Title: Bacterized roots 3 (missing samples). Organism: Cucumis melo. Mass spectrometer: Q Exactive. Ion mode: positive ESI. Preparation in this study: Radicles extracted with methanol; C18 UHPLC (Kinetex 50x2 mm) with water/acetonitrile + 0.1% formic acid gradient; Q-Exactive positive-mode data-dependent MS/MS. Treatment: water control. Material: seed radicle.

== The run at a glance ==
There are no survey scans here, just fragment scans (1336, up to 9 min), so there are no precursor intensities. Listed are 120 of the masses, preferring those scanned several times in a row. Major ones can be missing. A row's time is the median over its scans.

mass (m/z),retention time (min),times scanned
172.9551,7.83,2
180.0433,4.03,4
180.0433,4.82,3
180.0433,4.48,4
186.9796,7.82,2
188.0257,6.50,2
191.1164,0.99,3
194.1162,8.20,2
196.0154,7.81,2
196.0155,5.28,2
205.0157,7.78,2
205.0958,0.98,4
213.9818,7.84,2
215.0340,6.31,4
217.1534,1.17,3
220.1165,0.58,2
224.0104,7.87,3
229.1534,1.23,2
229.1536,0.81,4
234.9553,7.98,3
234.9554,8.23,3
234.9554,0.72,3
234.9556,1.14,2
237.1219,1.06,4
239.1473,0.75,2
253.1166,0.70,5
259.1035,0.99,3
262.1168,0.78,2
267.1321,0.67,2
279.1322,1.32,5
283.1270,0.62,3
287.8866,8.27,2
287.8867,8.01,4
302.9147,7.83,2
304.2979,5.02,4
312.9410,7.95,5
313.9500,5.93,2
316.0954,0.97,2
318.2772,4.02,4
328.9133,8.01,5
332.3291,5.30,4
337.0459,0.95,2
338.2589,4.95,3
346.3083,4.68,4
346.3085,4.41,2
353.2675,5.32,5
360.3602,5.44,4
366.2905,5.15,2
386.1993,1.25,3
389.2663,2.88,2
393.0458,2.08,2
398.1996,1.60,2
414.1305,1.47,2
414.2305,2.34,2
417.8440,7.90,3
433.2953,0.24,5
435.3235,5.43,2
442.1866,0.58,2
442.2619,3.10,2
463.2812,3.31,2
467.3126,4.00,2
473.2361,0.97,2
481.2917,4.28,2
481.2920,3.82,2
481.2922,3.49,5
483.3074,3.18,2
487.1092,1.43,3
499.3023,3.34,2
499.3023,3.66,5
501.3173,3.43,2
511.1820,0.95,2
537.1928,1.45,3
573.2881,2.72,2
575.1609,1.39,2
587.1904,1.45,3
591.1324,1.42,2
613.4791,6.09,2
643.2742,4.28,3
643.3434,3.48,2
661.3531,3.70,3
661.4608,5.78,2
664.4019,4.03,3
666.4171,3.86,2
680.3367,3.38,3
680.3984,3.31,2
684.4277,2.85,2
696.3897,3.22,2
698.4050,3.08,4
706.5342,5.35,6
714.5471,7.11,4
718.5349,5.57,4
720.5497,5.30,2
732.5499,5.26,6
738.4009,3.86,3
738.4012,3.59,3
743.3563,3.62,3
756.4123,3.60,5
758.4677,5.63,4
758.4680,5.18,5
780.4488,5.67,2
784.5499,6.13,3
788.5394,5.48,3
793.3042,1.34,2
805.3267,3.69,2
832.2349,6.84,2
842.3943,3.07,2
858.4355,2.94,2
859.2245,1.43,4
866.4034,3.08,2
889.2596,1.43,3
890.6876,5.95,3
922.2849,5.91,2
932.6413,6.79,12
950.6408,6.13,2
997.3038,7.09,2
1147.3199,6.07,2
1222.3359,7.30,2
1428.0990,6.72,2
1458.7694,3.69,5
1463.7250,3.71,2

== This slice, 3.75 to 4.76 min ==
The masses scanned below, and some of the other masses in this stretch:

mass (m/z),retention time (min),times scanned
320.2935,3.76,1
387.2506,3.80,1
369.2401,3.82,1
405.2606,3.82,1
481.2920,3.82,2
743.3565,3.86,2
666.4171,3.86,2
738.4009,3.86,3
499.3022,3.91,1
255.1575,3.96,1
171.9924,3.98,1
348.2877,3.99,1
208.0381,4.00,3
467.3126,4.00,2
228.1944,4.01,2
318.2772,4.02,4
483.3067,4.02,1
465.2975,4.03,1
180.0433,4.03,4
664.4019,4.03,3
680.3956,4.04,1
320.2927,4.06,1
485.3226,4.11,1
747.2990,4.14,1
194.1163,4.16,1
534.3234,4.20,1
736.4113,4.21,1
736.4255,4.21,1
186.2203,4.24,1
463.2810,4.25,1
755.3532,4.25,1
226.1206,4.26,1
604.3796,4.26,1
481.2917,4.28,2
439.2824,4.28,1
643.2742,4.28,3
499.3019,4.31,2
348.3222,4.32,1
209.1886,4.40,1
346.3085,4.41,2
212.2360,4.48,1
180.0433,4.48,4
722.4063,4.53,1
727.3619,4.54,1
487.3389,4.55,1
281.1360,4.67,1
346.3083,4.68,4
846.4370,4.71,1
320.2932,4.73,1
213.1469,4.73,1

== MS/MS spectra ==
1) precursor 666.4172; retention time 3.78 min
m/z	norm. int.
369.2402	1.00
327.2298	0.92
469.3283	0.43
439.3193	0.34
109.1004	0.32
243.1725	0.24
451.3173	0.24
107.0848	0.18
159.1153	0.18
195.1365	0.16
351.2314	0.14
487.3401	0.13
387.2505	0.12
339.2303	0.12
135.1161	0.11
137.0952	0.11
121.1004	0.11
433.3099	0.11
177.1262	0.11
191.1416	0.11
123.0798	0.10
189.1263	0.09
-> Likely formula C36H56O10 ([M+NH4]+, ion C36H60NO10+). Confidence 0.92.
Peak assignments: m/z 107.0848 C8H11+ | m/z 109.1004 C8H13+ | m/z 121.1004 C9H13+ | m/z 123.0798 C8H11O+ | m/z 135.1161 C10H15+ | m/z 137.0952 C9H13O+ | m/z 159.1153 C12H15+ | m/z 177.1262 C12H17O+ | m/z 189.1263 C13H17O+ | m/z 191.1416 C13H19O+ | m/z 195.1365 C12H19O2+ | m/z 243.1725 C17H23O+ | m/z 327.2298 C22H31O2+ | m/z 339.2303 C23H31O2+ | m/z 369.2402 C24H33O3+ | m/z 387.2505 C24H35O4+ | m/z 439.3193 C29H43O3+ | m/z 469.3283 C30H45O4+ | m/z 487.3401 C30H47O5+

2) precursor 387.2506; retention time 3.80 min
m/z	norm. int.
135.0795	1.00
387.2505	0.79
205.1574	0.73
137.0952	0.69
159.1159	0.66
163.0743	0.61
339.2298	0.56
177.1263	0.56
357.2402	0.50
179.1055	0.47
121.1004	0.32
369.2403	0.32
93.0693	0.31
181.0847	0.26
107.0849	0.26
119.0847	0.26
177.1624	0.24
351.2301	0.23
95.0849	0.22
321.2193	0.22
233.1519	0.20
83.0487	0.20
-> Ion formula C24H35O4+; adduct and structure open. Confidence 0.99.
Peak assignments: m/z 83.0487 C5H7O+ | m/z 93.0693 C7H9+ | m/z 95.0849 C7H11+ | m/z 107.0849 C8H11+ | m/z 119.0847 C9H11+ | m/z 121.1004 C9H13+ | m/z 135.0795 C9H11O+ | m/z 137.0952 C9H13O+ | m/z 159.1159 C12H15+ | m/z 163.0743 C10H11O2+ | m/z 177.1263 C12H17O+ | m/z 177.1624 C13H21+ | m/z 179.1055 C11H15O2+ | m/z 181.0847 C10H13O3+ | m/z 205.1574 C14H21O+ | m/z 233.1519 C15H21O2+ | m/z 321.2193 C23H29O+ | m/z 339.2298 C23H31O2+ (CH4O2 lost) | m/z 351.2301 C24H31O2+ (2 H2O lost) | m/z 357.2402 C23H33O3+ (CH2O lost) | m/z 369.2403 C24H33O3+ (H2O lost) | m/z 387.2505 C24H35O4+ (precursor)

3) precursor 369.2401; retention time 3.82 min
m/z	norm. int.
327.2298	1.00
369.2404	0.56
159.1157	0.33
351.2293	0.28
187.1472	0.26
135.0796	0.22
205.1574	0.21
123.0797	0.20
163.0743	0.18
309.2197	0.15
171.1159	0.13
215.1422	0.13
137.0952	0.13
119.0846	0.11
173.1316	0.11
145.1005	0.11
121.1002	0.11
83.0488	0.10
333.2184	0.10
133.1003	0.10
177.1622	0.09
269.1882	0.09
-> Ion formula C24H33O3+; adduct and structure open. Confidence 0.99. Likely class: Steroids and steroid derivatives.
Peak assignments: m/z 83.0488 C5H7O+ | m/z 119.0846 C9H11+ | m/z 121.1002 C9H13+ | m/z 123.0797 C8H11O+ | m/z 133.1003 C10H13+ | m/z 135.0796 C9H11O+ | m/z 137.0952 C9H13O+ | m/z 145.1005 C11H13+ | m/z 159.1157 C12H15+ | m/z 163.0743 C10H11O2+ | m/z 171.1159 C13H15+ | m/z 173.1316 C13H17+ | m/z 177.1622 C13H21+ | m/z 187.1472 C14H19+ | m/z 205.1574 C14H21O+ | m/z 215.1422 C15H19O+ | m/z 269.1882 C19H25O+ | m/z 309.2197 C22H29O+ (C2H4O2 lost) | m/z 327.2298 C22H31O2+ (C2H2O lost) | m/z 333.2184 C24H29O+ (2 H2O lost) | m/z 351.2293 C24H31O2+ (H2O lost) | m/z 369.2404 C24H33O3+ (precursor)

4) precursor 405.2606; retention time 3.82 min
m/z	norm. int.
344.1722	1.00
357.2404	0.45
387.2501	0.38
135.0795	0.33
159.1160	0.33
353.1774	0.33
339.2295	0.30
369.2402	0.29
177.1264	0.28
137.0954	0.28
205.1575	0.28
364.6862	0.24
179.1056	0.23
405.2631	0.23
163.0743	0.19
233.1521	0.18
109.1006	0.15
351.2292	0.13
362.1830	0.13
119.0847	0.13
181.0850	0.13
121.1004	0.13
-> Ion formula probably C24H37O5+. Confidence 0.83.
Peak assignments: m/z 109.1006 C8H13+ | m/z 119.0847 C9H11+ | m/z 121.1004 C9H13+ | m/z 135.0795 C9H11O+ | m/z 137.0954 C9H13O+ | m/z 159.1160 C12H15+ | m/z 163.0743 C10H11O2+ | m/z 177.1264 C12H17O+ | m/z 179.1056 C11H15O2+ | m/z 181.0850 C10H13O3+ | m/z 205.1575 C14H21O+ | m/z 233.1521 C15H21O2+ | m/z 339.2295 C23H31O2+ | m/z 351.2292 C24H31O2+ (3 H2O lost) | m/z 357.2404 C23H33O3+ (CH4O2 lost) | m/z 369.2402 C24H33O3+ (2 H2O lost) | m/z 387.2501 C24H35O4+ (H2O lost) | m/z 405.2631 C24H37O5+ (precursor)

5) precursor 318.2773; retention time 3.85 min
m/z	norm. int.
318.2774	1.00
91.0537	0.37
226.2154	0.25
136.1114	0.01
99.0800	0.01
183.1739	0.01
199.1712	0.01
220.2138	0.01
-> Ion formula C21H36NO+; adduct and structure open. Confidence 1.00. Likely class: Benzene and substituted derivatives.
Peak assignments: m/z 91.0537 C7H7+ | m/z 226.2154 C14H28NO+ (C7H8 lost) | m/z 318.2774 C21H36NO+ (precursor)

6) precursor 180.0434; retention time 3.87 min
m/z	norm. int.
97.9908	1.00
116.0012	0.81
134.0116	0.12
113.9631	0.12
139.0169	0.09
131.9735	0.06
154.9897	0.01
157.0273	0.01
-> Probably not a sample metabolite as such: calcium adduct ion, CaC6H10N3O+. Confidence 0.79.

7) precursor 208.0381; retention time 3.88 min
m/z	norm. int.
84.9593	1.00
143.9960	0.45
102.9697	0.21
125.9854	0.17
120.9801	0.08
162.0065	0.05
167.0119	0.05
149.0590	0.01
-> Probably not a sample metabolite as such: calcium adduct ion, CaC7H10N3O2+. Confidence 0.80.

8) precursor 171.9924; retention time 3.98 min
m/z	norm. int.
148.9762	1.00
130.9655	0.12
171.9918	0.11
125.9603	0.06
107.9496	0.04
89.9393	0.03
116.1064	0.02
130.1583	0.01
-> Likely inorganic or metal-containing ion. Confidence 0.80.

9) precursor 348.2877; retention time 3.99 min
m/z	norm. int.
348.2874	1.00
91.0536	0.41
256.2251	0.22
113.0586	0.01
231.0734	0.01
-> Ion formula C22H38NO2+; adduct and structure open. Confidence 1.00.
Peak assignments: m/z 91.0536 C7H7+ | m/z 256.2251 C15H30NO2+ (C7H8 lost) | m/z 348.2874 C22H38NO2+ (precursor)

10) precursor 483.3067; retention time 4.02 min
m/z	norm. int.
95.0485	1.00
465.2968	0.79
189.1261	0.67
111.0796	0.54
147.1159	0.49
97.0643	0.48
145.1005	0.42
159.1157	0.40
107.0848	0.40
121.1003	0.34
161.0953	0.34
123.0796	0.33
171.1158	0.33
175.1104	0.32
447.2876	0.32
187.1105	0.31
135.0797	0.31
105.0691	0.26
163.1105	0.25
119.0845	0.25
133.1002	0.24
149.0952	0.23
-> Ion formula C30H43O5+; adduct and structure open. May be an in-source fragment. Confidence 1.00.
Peak assignments: m/z 95.0485 C6H7O+ | m/z 97.0643 C6H9O+ | m/z 105.0691 C8H9+ | m/z 107.0848 C8H11+ | m/z 111.0796 C7H11O+ | m/z 119.0845 C9H11+ | m/z 121.1003 C9H13+ | m/z 123.0796 C8H11O+ | m/z 133.1002 C10H13+ | m/z 135.0797 C9H11O+ | m/z 145.1005 C11H13+ | m/z 147.1159 C11H15+ | m/z 149.0952 C10H13O+ | m/z 159.1157 C12H15+ | m/z 161.0953 C11H13O+ | m/z 163.1105 C11H15O+ | m/z 171.1158 C13H15+ | m/z 175.1104 C12H15O+ | m/z 187.1105 C13H15O+ | m/z 189.1261 C13H17O+ | m/z 447.2876 C30H39O3+ (2 H2O lost) | m/z 465.2968 C30H41O4+ (H2O lost)

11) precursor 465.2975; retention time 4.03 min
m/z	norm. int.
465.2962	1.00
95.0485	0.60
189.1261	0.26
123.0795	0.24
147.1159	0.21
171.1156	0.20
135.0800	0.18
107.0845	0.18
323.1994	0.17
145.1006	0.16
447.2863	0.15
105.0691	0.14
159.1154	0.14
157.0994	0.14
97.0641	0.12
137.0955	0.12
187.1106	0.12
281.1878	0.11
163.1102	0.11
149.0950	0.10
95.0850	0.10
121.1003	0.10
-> Level 3: related to the [M+H-H2O]+ ion of 3-Epi-Isocucurbitacin D, CC(C)(O)C=CC(=O)C(C)(O)C1C(O)CC2(C)C3CC=C4C(CC(=O)C(O)C4(C)C)C3(C)C(=O)CC12C, with -H2O2 (-34.0055 Da). 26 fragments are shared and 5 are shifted. Ion formula C30H41O4+. The formula is firmer than the structure.
Peak assignments: m/z 95.0485 C6H7O+ | m/z 95.0850 C7H11+ | m/z 97.0641 C6H9O+ | m/z 105.0691 C8H9+ | m/z 107.0845 C8H11+ | m/z 121.1003 C9H13+ | m/z 123.0795 C8H11O+ | m/z 135.0800 C9H11O+ | m/z 137.0955 C9H13O+ | m/z 145.1006 C11H13+ | m/z 147.1159 C11H15+ | m/z 149.0950 C10H13O+ | m/z 157.0994 C12H13+ | m/z 159.1154 C12H15+ | m/z 163.1102 C11H15O+ | m/z 171.1156 C13H15+ | m/z 187.1106 C13H15O+ | m/z 189.1261 C13H17O+ | m/z 281.1878 C20H25O+ | m/z 447.2863 C30H39O3+ (H2O lost) | m/z 465.2962 C30H41O4+ (precursor)

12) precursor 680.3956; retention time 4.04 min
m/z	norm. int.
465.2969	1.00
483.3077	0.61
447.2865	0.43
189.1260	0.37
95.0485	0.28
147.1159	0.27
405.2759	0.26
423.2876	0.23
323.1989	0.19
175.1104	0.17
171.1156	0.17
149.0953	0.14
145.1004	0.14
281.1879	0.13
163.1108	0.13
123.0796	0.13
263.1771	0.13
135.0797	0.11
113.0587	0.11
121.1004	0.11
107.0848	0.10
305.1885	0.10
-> Likely formula C36H54O11 ([M+NH4]+, ion C36H58NO11+). Confidence 0.91.
Peak assignments: m/z 95.0485 C6H7O+ | m/z 107.0848 C8H11+ | m/z 113.0587 C6H9O2+ | m/z 121.1004 C9H13+ | m/z 123.0796 C8H11O+ | m/z 135.0797 C9H11O+ | m/z 145.1004 C11H13+ | m/z 147.1159 C11H15+ | m/z 149.0953 C10H13O+ | m/z 163.1108 C11H15O+ | m/z 171.1156 C13H15+ | m/z 175.1104 C12H15O+ | m/z 189.1260 C13H17O+ | m/z 263.1771 C20H23+ | m/z 281.1879 C20H25O+ | m/z 305.1885 C22H25O+ | m/z 323.1989 C22H27O2+ | m/z 423.2876 C28H39O3+ | m/z 483.3077 C30H43O5+

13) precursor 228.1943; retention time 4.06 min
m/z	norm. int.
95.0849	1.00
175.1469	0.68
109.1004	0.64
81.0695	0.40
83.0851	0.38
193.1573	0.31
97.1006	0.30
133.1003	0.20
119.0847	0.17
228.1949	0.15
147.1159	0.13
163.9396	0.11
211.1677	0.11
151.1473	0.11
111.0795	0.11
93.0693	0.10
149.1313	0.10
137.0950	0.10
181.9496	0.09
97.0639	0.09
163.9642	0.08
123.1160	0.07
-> Ion formula C13H26NO2+; adduct and structure open. Confidence 1.00. Likely class: Fatty Acyls.
Peak assignments: m/z 81.0695 C6H9+ | m/z 83.0851 C6H11+ | m/z 93.0693 C7H9+ | m/z 95.0849 C7H11+ | m/z 97.0639 C6H9O+ | m/z 97.1006 C7H13+ | m/z 109.1004 C8H13+ | m/z 111.0795 C7H11O+ | m/z 119.0847 C9H11+ | m/z 123.1160 C9H15+ | m/z 133.1003 C10H13+ | m/z 147.1159 C11H15+ | m/z 149.1313 C11H17+ | m/z 151.1473 C11H19+ (C2H7NO2 lost) | m/z 175.1469 C13H19+ (2 H2O + NH3 lost) | m/z 193.1573 C13H21O+ (H2O + NH3 lost) | m/z 211.1677 C13H23O2+ (NH3 lost) | m/z 228.1949 C13H26NO2+ (precursor)

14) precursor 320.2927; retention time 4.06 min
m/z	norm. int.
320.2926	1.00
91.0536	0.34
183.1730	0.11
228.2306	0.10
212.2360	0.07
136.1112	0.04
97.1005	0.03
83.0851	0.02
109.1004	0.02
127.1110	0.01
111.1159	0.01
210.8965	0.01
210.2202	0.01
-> Likely formula C21H38NO ([M]+, ion C21H38NO+). Confidence 0.71. Likely class: Benzene and substituted derivatives.
Peak assignments: m/z 83.0851 C6H11+ | m/z 91.0536 C7H7+ | m/z 97.1005 C7H13+ | m/z 109.1004 C8H13+ | m/z 136.1112 C9H14N+ | m/z 183.1730 C12H23O+ | m/z 212.2360 C14H30N+ | m/z 228.2306 C14H30NO+ (C7H8 lost) | m/z 320.2926 C21H38NO+ (precursor)

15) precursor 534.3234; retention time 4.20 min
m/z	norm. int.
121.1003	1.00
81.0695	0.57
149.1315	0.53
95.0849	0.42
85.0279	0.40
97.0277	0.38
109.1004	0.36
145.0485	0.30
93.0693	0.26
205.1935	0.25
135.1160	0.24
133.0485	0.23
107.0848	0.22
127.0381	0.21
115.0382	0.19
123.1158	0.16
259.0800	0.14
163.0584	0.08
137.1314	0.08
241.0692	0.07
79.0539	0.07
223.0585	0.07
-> Likely formula C26H44O10 ([M+NH4]+, ion C26H48NO10+). Confidence 1.00. Likely class: Prenol lipids.
Peak assignments: m/z 79.0539 C6H7+ | m/z 81.0695 C6H9+ | m/z 85.0279 C4H5O2+ | m/z 93.0693 C7H9+ | m/z 95.0849 C7H11+ | m/z 97.0277 C5H5O2+ | m/z 107.0848 C8H11+ | m/z 109.1004 C8H13+ | m/z 115.0382 C5H7O3+ | m/z 121.1003 C9H13+ | m/z 123.1158 C9H15+ | m/z 127.0381 C6H7O3+ | m/z 133.0485 C5H9O4+ | m/z 135.1160 C10H15+ | m/z 137.1314 C10H17+ | m/z 145.0485 C6H9O4+ | m/z 149.1315 C11H17+ | m/z 163.0584 C6H11O5+ | m/z 205.1935 C15H25+ | m/z 223.0585 C11H11O5+ | m/z 241.0692 C11H13O6+ | m/z 259.0800 C11H15O7+
Candidates for C26H44O10 [M+NH4]+, with the chance of each: CC1CCC(C(C)(C)OC2OC(COC3OCC(O)C(O)C3O)C(O)C(O)C2O)CC2=C1CCC2C 8% | C=CC(C)(CCC=C(C)CCC=C(C)C)OC1OC(COC2OCC(O)C(O)C2O)C(O)C(O)C1O (in silico) 4% | none of these 88%

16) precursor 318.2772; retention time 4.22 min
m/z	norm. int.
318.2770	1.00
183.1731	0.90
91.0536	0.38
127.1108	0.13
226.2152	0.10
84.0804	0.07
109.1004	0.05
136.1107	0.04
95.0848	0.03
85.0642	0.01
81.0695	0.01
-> Ion formula C21H36NO+; adduct and structure open. Confidence 1.00. Likely class: Benzene and substituted derivatives.
Peak assignments: m/z 84.0804 C5H10N+ | m/z 91.0536 C7H7+ | m/z 109.1004 C8H13+ | m/z 127.1108 C8H15O+ | m/z 136.1107 C9H14N+ | m/z 183.1731 C12H23O+ | m/z 226.2152 C14H28NO+ (C7H8 lost) | m/z 318.2770 C21H36NO+ (precursor)

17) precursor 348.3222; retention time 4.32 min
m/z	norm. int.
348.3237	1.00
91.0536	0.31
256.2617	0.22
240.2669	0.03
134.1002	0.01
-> Likely formula C23H42NO ([M]+, ion C23H42NO+). Confidence 0.90.
Peak assignments: m/z 91.0536 C7H7+ | m/z 240.2669 C16H34N+ | m/z 256.2617 C16H34NO+ (C7H8 lost) | m/z 348.3237 C23H42NO+ (precursor)
Candidates for C23H42NO [M]+, with the chance of each: CCCCCCCCCCCCC(O)C[N+](C)(C)Cc1ccccc1 (in silico) 16% | none of these 84%

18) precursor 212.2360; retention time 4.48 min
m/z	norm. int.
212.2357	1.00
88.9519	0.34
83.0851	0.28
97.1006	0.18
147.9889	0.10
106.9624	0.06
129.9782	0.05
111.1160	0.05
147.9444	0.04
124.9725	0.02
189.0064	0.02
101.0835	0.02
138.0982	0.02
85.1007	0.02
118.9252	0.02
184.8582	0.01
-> Ion formula C14H30N+; adduct and structure open.

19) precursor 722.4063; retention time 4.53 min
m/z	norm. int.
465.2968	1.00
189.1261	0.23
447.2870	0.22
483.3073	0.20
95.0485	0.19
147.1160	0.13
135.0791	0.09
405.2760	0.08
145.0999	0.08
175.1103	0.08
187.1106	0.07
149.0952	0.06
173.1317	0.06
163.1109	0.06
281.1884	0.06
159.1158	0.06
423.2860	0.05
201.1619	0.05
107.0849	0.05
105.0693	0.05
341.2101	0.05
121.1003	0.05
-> Likely formula C38H56O12 ([M+NH4]+, ion C38H60NO12+). Confidence 0.99. Likely class: Steroids and steroid derivatives.
Peak assignments: m/z 95.0485 C6H7O+ | m/z 105.0693 C8H9+ | m/z 107.0849 C8H11+ | m/z 121.1003 C9H13+ | m/z 135.0791 C9H11O+ | m/z 145.0999 C11H13+ | m/z 147.1160 C11H15+ | m/z 149.0952 C10H13O+ | m/z 159.1158 C12H15+ | m/z 163.1109 C11H15O+ | m/z 173.1317 C13H17+ | m/z 175.1103 C12H15O+ | m/z 187.1106 C13H15O+ | m/z 189.1261 C13H17O+ | m/z 201.1619 C15H21+ | m/z 281.1884 C20H25O+ | m/z 341.2101 C22H29O3+ | m/z 405.2760 C28H37O2+ | m/z 423.2860 C28H39O3+ | m/z 465.2968 C30H41O4+ | m/z 483.3073 C30H43O5+
Candidates for C38H56O12 [M+NH4]+, with the chance of each: CC(=O)OC(C)(C)C=CC(=O)C(C)C1C(O)CC2(C)C3CC=C4C(CC(OC5OC(CO)C(O)C(O)C5O)C(=O)C4(C)C)C3(C)C(=O)CC12C (in silico) 14% | CC(=O)OC(C)(C)C=CC(=O)C(C)(O)C1C(O)CC2(C)C3CC=C4C(C=C(OC5OC(CO)C(O)C(O)C5O)C(=O)C4(C)C)C3(C)CCC12C 4% | none of these 82%

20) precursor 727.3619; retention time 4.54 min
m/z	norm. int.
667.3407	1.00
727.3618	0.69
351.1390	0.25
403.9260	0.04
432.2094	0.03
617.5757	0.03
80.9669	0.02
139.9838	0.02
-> Appears at about the same time as scan 19, and the two masses fit one molecule, C38H56O12, as [M+NH4]+ there and [M+Na]+ here. The ion is then C38H56NaO12+.
Peak assignments: m/z 351.1390 C16H24NaO7+ | m/z 667.3407 C36H52NaO10+ (C2H4O2 lost) | m/z 727.3618 C38H56NaO12+ (precursor)
Candidates for C38H56O12 [M+Na]+, with the chance of each: CC(=O)OC1CC23CC24CCC(OC2OC(CO)C(O)C(O)C2O)C(C)(C)C4CC=C3C2(C)CC3(O)OC(C(=O)C4OC4(C)C)C(C)C3C12C 20% | CC(=O)OC1CC23CC24CCC(OC2OC(C(O)CO)C(O)C2O)C(C)(C)C4CC=C3C2(C)C1(C)CC1C(C)C(C(=O)C3OC3(C)C)OC12O 3% | none of these 77%

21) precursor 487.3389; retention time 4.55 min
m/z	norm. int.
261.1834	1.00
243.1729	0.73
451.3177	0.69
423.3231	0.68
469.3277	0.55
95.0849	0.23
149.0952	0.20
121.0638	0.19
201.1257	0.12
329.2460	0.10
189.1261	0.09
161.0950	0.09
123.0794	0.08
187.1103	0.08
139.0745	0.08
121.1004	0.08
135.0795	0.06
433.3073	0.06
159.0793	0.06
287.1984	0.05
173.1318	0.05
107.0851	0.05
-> Ion formula C30H47O5+; adduct and structure open. Confidence 1.00.
Peak assignments: m/z 95.0849 C7H11+ | m/z 107.0851 C8H11+ | m/z 121.0638 C8H9O+ | m/z 121.1004 C9H13+ | m/z 123.0794 C8H11O+ | m/z 135.0795 C9H11O+ | m/z 139.0745 C8H11O2+ | m/z 149.0952 C10H13O+ | m/z 159.0793 C11H11O+ | m/z 161.0950 C11H13O+ | m/z 173.1318 C13H17+ | m/z 187.1103 C13H15O+ | m/z 189.1261 C13H17O+ | m/z 201.1257 C14H17O+ | m/z 243.1729 C17H23O+ | m/z 261.1834 C17H25O2+ | m/z 287.1984 C19H27O2+ | m/z 329.2460 C22H33O2+ | m/z 423.3231 C29H43O2+ (CH2O2 + H2O lost) | m/z 433.3073 C30H41O2+ (3 H2O lost) | m/z 451.3177 C30H43O3+ (2 H2O lost) | m/z 469.3277 C30H45O4+ (H2O lost)

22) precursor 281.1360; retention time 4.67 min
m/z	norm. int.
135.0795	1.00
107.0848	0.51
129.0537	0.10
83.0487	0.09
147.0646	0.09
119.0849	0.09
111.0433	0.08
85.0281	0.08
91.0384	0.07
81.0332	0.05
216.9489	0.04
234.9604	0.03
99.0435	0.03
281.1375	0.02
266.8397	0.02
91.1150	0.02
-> Ion formula C15H21O5+; adduct and structure open. Confidence 0.99.
Peak assignments: m/z 81.0332 C5H5O+ | m/z 83.0487 C5H7O+ | m/z 85.0281 C4H5O2+ | m/z 91.0384 C3H7O3+ | m/z 107.0848 C8H11+ | m/z 111.0433 C6H7O2+ | m/z 119.0849 C9H11+ | m/z 129.0537 C6H9O3+ | m/z 135.0795 C9H11O+ | m/z 147.0646 C6H11O4+ | m/z 281.1375 C15H21O5+ (precursor)
Candidates for C15H22O6 [M+H-H2O]+, with the chance of each: Cc1ccc(C2OC(CO)C(O)C(C(O)CO)O2)cc1C 9% | Cc1ccc(C2OCC(O)C(C(O)C(O)CO)O2)c(C)c1 5% | none of these 86%

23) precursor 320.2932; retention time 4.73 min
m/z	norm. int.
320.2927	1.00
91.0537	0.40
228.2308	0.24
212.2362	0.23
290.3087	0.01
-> Likely formula C21H38NO ([M]+, ion C21H38NO+). Confidence 0.91. Likely class: Benzene and substituted derivatives.
Peak assignments: m/z 91.0537 C7H7+ | m/z 212.2362 C14H30N+ | m/z 228.2308 C14H30NO+ (C7H8 lost) | m/z 320.2927 C21H38NO+ (precursor)

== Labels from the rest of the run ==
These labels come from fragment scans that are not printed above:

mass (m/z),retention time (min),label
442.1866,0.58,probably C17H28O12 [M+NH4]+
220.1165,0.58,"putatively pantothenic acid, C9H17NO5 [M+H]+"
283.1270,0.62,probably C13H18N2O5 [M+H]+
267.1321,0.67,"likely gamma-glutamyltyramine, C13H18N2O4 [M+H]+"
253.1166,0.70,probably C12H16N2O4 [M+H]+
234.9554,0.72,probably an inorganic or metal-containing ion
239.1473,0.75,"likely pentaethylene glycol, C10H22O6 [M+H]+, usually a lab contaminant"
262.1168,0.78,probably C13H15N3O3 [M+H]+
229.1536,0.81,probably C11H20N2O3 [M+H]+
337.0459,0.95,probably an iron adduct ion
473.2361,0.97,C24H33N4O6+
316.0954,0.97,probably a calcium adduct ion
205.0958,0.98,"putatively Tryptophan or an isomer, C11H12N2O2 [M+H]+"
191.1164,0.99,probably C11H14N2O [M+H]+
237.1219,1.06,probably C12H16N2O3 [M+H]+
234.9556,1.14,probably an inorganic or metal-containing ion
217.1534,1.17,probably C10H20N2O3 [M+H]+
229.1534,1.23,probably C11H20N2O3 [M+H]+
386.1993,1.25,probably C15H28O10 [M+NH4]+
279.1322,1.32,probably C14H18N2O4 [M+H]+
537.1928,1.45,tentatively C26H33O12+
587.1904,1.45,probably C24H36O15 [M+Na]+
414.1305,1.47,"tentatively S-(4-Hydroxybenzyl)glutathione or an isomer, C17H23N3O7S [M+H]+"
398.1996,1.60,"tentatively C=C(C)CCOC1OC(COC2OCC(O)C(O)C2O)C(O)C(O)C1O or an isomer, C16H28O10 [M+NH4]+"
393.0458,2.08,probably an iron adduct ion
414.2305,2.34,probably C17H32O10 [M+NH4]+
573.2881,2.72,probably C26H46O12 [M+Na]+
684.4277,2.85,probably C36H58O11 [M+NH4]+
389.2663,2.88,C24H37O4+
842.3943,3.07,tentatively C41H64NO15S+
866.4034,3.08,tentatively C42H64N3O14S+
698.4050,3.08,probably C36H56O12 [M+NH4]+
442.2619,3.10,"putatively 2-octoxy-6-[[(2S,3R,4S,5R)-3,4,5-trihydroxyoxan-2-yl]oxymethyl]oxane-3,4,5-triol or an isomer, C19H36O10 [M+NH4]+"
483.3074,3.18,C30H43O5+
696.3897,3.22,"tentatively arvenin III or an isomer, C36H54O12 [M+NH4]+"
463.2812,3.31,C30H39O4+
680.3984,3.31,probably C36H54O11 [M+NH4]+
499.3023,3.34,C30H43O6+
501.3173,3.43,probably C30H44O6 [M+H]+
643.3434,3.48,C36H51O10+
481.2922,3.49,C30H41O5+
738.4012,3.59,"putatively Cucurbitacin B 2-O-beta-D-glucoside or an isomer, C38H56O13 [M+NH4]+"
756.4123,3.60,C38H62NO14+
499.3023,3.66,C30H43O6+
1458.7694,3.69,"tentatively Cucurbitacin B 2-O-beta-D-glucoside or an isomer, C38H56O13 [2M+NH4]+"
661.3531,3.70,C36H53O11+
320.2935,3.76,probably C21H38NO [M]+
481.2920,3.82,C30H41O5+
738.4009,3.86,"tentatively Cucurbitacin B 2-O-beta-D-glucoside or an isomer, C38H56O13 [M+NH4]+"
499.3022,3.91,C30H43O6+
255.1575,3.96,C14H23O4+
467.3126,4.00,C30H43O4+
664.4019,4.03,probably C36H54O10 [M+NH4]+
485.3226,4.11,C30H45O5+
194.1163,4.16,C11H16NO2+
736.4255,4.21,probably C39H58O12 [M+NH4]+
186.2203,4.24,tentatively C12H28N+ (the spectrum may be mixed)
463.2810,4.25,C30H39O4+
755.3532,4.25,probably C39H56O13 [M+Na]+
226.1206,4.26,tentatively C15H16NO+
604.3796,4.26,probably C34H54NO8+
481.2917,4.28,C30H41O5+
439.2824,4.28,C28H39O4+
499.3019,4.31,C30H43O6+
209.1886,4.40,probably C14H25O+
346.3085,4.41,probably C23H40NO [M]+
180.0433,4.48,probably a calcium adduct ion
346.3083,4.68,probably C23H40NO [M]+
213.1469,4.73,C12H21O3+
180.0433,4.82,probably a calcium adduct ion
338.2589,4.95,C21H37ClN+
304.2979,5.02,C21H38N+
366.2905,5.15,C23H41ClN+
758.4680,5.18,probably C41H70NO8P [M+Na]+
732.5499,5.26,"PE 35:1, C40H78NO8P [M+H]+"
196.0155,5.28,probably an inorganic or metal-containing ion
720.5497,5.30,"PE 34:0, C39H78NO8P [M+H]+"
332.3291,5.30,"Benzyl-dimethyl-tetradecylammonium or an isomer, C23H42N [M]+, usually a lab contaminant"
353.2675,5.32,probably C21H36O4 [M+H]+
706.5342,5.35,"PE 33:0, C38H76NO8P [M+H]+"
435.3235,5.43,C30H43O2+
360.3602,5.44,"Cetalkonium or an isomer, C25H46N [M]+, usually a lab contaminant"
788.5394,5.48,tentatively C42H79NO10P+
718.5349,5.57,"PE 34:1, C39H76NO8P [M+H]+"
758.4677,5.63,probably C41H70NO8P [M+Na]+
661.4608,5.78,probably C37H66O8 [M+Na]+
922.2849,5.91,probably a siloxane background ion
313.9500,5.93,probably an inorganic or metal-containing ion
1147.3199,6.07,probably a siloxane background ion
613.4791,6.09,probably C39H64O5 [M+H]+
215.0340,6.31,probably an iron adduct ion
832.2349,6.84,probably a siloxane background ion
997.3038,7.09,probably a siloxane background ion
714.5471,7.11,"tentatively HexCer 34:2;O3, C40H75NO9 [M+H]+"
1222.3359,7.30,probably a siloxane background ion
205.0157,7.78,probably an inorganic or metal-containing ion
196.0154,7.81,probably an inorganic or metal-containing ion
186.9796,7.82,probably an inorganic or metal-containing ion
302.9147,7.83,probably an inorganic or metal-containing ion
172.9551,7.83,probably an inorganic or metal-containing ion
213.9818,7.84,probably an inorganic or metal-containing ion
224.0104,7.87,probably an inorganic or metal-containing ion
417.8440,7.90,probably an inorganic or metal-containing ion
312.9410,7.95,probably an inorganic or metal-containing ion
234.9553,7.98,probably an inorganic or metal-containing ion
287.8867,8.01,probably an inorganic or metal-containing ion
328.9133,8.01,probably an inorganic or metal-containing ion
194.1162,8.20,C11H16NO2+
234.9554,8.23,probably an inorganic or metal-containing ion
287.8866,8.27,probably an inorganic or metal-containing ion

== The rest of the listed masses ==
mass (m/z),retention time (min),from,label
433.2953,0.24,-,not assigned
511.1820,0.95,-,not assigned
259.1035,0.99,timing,probably [M+Na]+ of the molecule that gives 237.1219 (C12H16N2O3)
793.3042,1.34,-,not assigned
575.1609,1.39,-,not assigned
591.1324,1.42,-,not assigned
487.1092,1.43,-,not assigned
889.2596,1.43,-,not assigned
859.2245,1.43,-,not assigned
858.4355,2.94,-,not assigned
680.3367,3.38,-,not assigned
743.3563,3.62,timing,probably [M+Na]+ of the molecule that gives 738.4012 (putatively Cucurbitacin B 2-O-beta-D-glucoside or an isomer)
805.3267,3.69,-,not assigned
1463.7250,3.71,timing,probably [2M+Na]+ of the molecule that gives 1458.7694 (tentatively Cucurbitacin B 2-O-beta-D-glucoside or an isomer)
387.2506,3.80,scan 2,C24H35O4+
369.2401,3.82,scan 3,C24H33O3+
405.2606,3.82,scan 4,tentatively C24H37O5+
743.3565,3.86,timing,probably [M+Na]+ of the molecule that gives 738.4009 (tentatively Cucurbitacin B 2-O-beta-D-glucoside or an isomer)
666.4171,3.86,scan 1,probably C36H56O10 [M+NH4]+
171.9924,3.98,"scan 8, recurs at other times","probably an inorganic or metal-containing ion (perhaps background, or a peak's tail)"
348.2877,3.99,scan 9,C22H38NO2+
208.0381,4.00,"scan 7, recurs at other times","probably a calcium adduct ion (perhaps background, or a peak's tail)"
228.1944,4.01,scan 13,C13H26NO2+
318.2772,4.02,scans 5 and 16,C21H36NO+
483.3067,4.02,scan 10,C30H43O5+
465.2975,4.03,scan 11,C30H41O4+
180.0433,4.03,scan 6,probably a calcium adduct ion
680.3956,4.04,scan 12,probably C36H54O11 [M+NH4]+
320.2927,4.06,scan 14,probably C21H38NO [M]+
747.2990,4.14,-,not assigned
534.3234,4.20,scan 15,probably C26H44O10 [M+NH4]+
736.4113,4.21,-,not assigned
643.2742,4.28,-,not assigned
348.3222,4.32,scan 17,probably C23H42NO [M]+
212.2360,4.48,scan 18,probably C14H30N+
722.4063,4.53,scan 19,probably C38H56O12 [M+NH4]+
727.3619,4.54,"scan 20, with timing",probably [M+Na]+ of the molecule that gives 722.4063 (C38H56O12)
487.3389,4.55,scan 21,C30H47O5+
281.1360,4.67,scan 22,C15H21O5+
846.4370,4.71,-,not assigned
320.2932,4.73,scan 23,probably C21H38NO [M]+
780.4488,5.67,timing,probably [M+2Na-H]+ of the molecule that gives 758.4677 (C41H70NO8P)
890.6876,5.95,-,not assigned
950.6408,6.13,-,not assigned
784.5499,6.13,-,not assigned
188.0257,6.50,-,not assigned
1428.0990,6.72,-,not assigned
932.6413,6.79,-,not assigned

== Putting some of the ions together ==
- At 1.06 min, 2 masses probably come from one molecule, C12H16N2O3: 237.1219 [M+H]+ and 259.1035 [M+Na]+.
- At 3.59 min, 2 masses probably come from one molecule, putatively Cucurbitacin B 2-O-beta-D-glucoside or an isomer (C38H56O13): 738.4012 [M+NH4]+ and 743.3563 [M+Na]+.
- At 3.69 min, 2 masses probably come from one molecule, tentatively Cucurbitacin B 2-O-beta-D-glucoside or an isomer (C38H56O13): 1458.7694 [2M+NH4]+ and 1463.7250 [2M+Na]+.
- At 3.86 min, 2 masses probably come from one molecule, tentatively Cucurbitacin B 2-O-beta-D-glucoside or an isomer (C38H56O13): 738.4009 [M+NH4]+ and 743.3565 [M+Na]+.
- At 4.53 min, 2 masses probably come from one molecule, C38H56O12: 722.4063 [M+NH4]+ and 727.3619 [M+Na]+.
- At 5.63 min, 2 masses probably come from one molecule, C41H70NO8P: 758.4677 [M+Na]+ and 780.4488 [M+2Na-H]+.